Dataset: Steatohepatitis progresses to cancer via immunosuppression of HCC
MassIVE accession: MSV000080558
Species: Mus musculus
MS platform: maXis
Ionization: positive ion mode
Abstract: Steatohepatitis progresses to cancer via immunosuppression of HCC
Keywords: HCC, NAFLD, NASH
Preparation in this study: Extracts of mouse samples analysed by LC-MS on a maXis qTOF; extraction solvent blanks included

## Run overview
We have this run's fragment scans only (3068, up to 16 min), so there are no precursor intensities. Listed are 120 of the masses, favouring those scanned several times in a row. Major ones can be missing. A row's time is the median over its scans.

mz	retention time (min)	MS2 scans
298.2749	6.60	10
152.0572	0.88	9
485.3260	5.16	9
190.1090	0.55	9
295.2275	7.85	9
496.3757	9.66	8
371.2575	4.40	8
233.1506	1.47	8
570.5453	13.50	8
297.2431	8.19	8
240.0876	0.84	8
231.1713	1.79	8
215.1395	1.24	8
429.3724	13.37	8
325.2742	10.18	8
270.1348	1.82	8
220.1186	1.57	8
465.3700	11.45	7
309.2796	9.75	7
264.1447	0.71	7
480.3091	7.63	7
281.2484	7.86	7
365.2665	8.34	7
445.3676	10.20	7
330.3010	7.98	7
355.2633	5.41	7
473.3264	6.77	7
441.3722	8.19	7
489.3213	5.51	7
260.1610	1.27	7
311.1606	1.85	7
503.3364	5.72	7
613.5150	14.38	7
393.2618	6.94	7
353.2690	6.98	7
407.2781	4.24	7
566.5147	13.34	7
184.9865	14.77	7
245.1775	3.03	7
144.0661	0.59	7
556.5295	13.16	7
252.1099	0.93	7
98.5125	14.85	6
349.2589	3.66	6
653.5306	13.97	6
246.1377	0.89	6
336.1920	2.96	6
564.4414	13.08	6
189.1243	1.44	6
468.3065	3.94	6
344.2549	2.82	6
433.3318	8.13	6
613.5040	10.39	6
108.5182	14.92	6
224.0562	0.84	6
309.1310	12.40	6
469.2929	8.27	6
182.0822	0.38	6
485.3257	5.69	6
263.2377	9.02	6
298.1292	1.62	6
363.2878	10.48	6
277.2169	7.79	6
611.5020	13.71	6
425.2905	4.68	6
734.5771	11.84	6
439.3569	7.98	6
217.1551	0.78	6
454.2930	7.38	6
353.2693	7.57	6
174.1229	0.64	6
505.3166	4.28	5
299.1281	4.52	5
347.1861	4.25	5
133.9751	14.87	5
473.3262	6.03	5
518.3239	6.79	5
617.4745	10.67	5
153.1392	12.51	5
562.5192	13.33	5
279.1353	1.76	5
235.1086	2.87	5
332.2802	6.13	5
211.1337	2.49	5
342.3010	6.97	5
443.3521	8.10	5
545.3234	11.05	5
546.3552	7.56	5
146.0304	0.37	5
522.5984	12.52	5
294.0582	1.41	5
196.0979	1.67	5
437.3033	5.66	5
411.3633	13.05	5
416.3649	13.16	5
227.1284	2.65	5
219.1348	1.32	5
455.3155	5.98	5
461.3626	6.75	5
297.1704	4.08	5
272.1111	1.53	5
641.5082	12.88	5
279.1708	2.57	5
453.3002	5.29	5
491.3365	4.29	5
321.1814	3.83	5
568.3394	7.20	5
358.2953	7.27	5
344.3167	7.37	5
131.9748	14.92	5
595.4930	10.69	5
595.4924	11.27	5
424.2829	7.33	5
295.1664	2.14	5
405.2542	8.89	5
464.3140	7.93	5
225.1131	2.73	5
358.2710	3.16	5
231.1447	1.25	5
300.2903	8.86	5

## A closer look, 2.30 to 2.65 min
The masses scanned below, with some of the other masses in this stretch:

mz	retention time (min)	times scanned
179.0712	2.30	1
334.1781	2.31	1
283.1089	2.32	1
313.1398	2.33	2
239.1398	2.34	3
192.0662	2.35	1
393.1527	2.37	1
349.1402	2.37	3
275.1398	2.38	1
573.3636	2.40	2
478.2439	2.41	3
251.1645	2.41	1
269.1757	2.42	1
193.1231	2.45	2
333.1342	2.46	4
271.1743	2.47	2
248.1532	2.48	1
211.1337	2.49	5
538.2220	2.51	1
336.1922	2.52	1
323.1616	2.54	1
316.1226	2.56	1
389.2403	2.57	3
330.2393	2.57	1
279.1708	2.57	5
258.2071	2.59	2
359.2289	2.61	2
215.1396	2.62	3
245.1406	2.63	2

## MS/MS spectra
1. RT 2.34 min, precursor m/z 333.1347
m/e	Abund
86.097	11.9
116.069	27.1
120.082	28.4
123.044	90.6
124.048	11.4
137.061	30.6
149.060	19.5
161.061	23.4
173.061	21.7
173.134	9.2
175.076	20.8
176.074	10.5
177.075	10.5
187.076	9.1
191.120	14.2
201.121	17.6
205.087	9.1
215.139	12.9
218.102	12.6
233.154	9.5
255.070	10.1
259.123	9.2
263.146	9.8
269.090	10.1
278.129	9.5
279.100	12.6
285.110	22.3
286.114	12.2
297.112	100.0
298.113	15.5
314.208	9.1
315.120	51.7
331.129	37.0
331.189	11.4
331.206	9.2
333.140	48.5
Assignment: Losses from the precursor: 2 H2O to 297.112. By mass alone: 120.082 C8H10N+, 86.097 C5H12N+. Possible markers: 120.082 (phenylalanine immonium).

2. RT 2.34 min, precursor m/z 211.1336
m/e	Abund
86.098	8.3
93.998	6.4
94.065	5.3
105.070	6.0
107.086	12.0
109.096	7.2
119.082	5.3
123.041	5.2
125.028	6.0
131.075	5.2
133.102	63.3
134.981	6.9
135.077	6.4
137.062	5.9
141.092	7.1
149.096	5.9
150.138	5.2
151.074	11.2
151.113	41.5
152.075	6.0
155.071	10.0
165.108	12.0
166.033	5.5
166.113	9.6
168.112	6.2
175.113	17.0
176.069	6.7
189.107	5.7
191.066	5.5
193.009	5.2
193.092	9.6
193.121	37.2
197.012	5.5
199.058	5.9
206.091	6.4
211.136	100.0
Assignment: Losses from the precursor: 2 H2O to 175.113, CH3NO to 166.113, C4H8 to 155.071, C2H4O2 to 151.113. By mass alone: 141.092 C8H13O2+, 133.102 C10H13+, 107.086 C8H11+, 86.098 C5H12N+.

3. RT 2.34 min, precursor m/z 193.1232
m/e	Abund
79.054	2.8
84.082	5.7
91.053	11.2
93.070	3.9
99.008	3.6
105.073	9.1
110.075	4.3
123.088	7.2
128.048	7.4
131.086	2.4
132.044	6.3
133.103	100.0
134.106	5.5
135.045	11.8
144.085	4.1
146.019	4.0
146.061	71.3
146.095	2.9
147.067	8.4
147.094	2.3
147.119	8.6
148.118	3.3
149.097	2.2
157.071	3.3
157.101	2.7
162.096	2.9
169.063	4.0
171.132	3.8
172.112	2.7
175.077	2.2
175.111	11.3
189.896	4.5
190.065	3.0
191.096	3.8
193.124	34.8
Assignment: Losses from the precursor: C2H4O2 to 133.103. Composition C12H17O2+; not identified further. This scan alone may not settle the call. Much of the strong signal is not assigned to this ion.

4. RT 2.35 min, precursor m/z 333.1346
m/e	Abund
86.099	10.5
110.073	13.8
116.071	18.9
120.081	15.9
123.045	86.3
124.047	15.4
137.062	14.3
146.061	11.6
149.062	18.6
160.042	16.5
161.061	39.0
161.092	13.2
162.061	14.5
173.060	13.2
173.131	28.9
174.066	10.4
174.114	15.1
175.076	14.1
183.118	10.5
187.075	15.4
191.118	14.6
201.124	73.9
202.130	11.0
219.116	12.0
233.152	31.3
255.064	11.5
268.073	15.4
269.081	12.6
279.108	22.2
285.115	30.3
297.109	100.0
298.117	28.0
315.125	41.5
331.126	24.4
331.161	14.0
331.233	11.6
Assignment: Losses from the precursor: H2O to 315.125, C6H10O4 to 187.075. By mass alone: 120.081 C8H10N+, 116.071 C5H10NO2+. Possible markers: 120.081 (phenylalanine immonium).

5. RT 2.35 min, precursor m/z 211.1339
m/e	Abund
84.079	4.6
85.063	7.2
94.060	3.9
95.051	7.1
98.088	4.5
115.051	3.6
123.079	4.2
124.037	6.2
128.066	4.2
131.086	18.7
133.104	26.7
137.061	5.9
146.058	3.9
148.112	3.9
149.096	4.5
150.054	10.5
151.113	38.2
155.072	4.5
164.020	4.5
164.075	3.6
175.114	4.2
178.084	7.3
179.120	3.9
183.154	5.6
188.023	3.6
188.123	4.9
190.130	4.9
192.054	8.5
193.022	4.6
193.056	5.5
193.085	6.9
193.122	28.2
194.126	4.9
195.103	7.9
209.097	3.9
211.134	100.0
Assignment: Losses from the precursor: 2 H2O to 175.114, C4H8 to 155.072, C2H4O2 to 151.113.

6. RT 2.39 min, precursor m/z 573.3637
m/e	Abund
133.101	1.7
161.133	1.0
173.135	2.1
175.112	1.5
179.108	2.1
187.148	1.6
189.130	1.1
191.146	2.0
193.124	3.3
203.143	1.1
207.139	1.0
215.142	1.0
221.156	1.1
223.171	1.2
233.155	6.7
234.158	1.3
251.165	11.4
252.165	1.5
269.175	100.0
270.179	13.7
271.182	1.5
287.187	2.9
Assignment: Assigned ions: 269.175 C15H25O4+, 251.165 C15H23O3+, 233.155 C15H21O2+. Composition C30H53O10+; not identified further. Estimated probability 0.95.

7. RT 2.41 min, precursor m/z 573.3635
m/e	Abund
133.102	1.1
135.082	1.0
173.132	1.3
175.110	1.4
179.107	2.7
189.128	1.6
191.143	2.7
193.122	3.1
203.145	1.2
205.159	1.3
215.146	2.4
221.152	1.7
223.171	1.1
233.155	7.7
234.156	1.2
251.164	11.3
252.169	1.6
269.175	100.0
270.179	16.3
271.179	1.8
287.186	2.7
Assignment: Composition C30H53O10+; not identified further. Estimated probability 0.95.

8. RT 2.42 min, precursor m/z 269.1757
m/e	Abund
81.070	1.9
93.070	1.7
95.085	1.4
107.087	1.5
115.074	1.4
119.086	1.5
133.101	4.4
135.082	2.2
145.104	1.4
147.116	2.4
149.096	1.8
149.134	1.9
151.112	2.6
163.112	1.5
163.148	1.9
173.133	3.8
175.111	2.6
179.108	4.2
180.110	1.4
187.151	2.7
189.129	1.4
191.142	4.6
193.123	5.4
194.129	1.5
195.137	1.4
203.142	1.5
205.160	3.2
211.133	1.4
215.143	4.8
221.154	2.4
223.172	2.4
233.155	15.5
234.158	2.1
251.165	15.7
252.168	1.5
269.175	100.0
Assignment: Peaks explained: 251.165 C15H23O3+, 233.155 C15H21O2+, 215.143 C15H19O+, 193.123 C12H17O2+. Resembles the [M+H]+ spectrum of 14-Hydroxy-Parthenolide (C=C1C(=O)OC2C1CCC(CO)=CCCC1(C)OC21, m/z 265.1434); the precursor differs by +H4. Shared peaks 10, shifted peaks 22. Formula C15H24O4, [M+H]+. The formula is firmer than the structure.

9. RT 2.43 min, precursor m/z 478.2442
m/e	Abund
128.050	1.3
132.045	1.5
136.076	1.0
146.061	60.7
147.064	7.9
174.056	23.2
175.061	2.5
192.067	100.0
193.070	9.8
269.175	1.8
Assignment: Tentative composition C26H32N5O4+. Another ion of the same compound would help confirm this. Estimated probability 0.51.

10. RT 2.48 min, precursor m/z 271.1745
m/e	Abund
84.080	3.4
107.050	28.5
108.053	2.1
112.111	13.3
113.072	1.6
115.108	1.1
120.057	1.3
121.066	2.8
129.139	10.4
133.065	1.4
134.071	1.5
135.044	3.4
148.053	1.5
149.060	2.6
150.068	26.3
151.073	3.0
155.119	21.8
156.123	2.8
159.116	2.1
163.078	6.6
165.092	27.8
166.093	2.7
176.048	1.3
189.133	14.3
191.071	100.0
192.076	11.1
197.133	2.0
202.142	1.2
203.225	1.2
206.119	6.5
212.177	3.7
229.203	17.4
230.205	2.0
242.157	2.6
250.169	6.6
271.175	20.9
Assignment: By mass alone: 129.139 C7H17N2+, 112.111 C7H14N+.

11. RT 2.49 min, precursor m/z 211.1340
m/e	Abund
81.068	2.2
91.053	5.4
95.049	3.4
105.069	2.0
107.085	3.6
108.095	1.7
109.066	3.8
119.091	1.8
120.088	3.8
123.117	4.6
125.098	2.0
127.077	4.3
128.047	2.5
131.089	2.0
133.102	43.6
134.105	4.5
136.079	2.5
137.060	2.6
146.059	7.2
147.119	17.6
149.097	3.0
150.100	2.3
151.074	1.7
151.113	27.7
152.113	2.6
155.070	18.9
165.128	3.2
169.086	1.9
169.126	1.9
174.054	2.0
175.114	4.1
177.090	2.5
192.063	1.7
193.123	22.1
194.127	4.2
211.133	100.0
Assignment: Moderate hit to Jasmonic acid, C1(=O)CCC(CC(=O)O)C1CC=CCC; C12H18O3 as [M+H]+. The formula is firmer than the structure. Compound class: Lipids and lipid-like molecules > Fatty Acyls.

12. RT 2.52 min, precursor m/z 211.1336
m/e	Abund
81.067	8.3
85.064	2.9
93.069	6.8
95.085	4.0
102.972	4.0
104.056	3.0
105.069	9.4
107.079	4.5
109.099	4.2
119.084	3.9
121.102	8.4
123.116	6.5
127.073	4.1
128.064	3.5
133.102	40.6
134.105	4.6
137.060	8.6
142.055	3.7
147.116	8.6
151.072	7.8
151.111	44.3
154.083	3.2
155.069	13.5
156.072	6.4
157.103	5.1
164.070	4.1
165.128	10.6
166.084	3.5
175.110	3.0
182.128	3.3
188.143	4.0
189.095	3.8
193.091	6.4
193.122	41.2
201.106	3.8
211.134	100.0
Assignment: Assigned product ions: 193.122 C12H17O2+, 165.128 C11H17O+, 151.111 C10H15O+, 137.060 C8H9O2+, 133.102 C10H13+, 105.069 C8H9+. [M+H]+ of C12H18O3. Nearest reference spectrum Jasmonic acid, CCC=CCC1C(=O)CCC1CC(=O)O; the fit is partial, so an isomer is as likely.

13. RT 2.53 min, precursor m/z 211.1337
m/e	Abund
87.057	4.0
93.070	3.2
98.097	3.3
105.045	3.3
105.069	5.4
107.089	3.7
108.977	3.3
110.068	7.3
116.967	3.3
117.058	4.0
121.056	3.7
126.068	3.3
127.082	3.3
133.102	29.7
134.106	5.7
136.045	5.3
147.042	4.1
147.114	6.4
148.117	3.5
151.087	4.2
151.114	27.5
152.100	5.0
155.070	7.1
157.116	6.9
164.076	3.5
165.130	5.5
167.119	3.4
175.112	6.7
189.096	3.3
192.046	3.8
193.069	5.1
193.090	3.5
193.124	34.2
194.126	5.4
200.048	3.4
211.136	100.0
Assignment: Losses from the precursor: H2O to 193.124, 2 H2O to 175.112. By mass alone: 167.119 C9H15N2O+, 133.102 C10H13+, 93.070 C7H9+.

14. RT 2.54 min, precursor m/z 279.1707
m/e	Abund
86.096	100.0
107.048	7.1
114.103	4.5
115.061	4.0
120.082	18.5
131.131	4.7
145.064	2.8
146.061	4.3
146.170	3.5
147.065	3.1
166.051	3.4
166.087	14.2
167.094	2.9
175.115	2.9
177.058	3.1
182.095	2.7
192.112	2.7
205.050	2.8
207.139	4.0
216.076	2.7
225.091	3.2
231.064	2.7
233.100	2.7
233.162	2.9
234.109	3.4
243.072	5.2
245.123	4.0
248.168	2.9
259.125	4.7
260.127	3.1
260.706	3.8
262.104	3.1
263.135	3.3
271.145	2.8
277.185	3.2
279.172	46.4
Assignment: Ion C15H23N2O3+, likely [M+H]+ of C15H22N2O3; structure open. Estimated probability 0.95.
Candidates for C15H22N2O3 [M+H]+, with the chance of each:
H-Ile-Phe, CCC(C)C(N)C(=O)NC(Cc1ccccc1)C(=O)O 34%
H-Leu-Phe-OH, CC(C)CC(N)C(=O)NC(Cc1ccccc1)C(=O)O 12%
not listed 54%

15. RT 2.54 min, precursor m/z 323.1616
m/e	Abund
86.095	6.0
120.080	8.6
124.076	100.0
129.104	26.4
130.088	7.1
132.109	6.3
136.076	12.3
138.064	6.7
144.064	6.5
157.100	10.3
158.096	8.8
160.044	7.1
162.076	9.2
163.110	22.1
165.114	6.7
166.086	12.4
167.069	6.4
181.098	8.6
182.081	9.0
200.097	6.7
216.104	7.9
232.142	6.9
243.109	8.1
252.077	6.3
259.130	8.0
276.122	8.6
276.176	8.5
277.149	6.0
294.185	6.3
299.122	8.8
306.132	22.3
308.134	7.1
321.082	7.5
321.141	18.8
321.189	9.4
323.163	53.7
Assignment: Tentative composition C16H23N2O5+. This scan alone may not settle the call. Estimated probability 0.75.

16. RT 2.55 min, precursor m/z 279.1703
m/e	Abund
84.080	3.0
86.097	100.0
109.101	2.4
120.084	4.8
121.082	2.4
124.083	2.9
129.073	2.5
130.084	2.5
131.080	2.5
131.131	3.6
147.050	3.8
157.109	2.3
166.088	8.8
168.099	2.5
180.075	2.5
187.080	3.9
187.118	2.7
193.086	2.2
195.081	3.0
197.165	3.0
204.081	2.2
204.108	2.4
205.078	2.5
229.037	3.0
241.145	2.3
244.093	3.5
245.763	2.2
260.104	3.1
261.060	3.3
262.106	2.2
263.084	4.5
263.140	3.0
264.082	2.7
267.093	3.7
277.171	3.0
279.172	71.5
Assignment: Ion C15H23N2O3+, likely [M+H]+ of C15H22N2O3; structure open. Estimated probability 0.91. Likely class: Carboxylic acids and derivatives.
Candidates for C15H22N2O3 [M+H]+, with the chance of each:
H-Leu-Phe-OH, CC(C)CC(N)C(=O)NC(Cc1ccccc1)C(=O)O 14%
tolycaine, CCN(CC)CC(=O)Nc1c(C)cccc1C(=O)OC 5%
H-Ile-Phe, CCC(C)C(N)C(=O)NC(Cc1ccccc1)C(=O)O 3%
not listed 78%

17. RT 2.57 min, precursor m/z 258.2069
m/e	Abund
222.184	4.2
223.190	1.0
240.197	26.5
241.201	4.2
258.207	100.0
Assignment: Ion C14H28NO3+, likely [M+H]+ of C14H27NO3; structure open. Estimated probability 0.94.
Candidates for C14H27NO3 [M+H]+, with the chance of each:
CC1NC(CCCCCCCC(=O)O)CCC1O 21%
not listed 79%

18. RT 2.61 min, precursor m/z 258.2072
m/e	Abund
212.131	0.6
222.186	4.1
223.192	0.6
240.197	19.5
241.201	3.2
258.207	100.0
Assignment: Fragment formulas: 240.197 C14H26NO2+, 222.186 C14H24NO+. Ion C14H28NO3+, likely [M+H]+ of C14H27NO3; structure open. Estimated probability 0.94.
Candidates for C14H27NO3 [M+H]+, with the chance of each:
CC1NC(CCCCCCCC(=O)O)CCC1O 21%
not listed 79%

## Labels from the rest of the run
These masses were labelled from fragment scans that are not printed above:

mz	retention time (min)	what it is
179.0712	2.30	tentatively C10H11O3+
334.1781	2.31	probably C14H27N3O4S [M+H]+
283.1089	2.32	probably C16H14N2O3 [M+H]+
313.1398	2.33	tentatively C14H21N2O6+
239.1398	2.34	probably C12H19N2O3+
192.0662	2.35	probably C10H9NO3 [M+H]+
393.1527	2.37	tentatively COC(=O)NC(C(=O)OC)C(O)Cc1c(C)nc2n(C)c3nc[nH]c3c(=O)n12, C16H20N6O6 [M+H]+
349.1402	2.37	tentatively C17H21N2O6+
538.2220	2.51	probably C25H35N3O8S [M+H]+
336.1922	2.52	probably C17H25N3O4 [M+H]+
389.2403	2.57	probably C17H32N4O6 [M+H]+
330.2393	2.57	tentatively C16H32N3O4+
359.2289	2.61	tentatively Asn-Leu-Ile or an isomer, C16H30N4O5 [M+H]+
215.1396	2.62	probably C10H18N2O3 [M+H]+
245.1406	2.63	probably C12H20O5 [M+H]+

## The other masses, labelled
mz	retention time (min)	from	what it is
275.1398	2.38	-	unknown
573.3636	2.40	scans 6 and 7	C30H53O10+
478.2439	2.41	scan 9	tentatively C26H32N5O4+
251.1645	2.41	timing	probably [M+H-H2O]+ of the molecule that gives 269.1757 (C15H24O4)
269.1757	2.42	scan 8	probably C15H24O4 [M+H]+
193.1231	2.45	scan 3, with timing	probably [M+H-H2O]+ of the molecule that gives 211.1337 (tentatively Jasmonic acid or an isomer)
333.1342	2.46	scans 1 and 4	unknown
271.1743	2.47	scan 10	unknown
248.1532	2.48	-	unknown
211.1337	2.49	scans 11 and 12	tentatively Jasmonic acid or an isomer, C12H18O3 [M+H]+
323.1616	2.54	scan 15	tentatively C16H23N2O5+
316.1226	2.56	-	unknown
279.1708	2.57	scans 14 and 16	probably C15H22N2O3 [M+H]+
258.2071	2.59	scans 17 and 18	probably C14H27NO3 [M+H]+

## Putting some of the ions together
- At 2.42 min, 2 masses probably come from one molecule, C15H24O4: 269.1757 [M+H]+ and 251.1645 [M+H-H2O]+.
- At 2.49 min, 2 masses probably come from one molecule, tentatively Jasmonic acid or an isomer (C12H18O3): 211.1337 [M+H]+ and 193.1231 [M+H-H2O]+.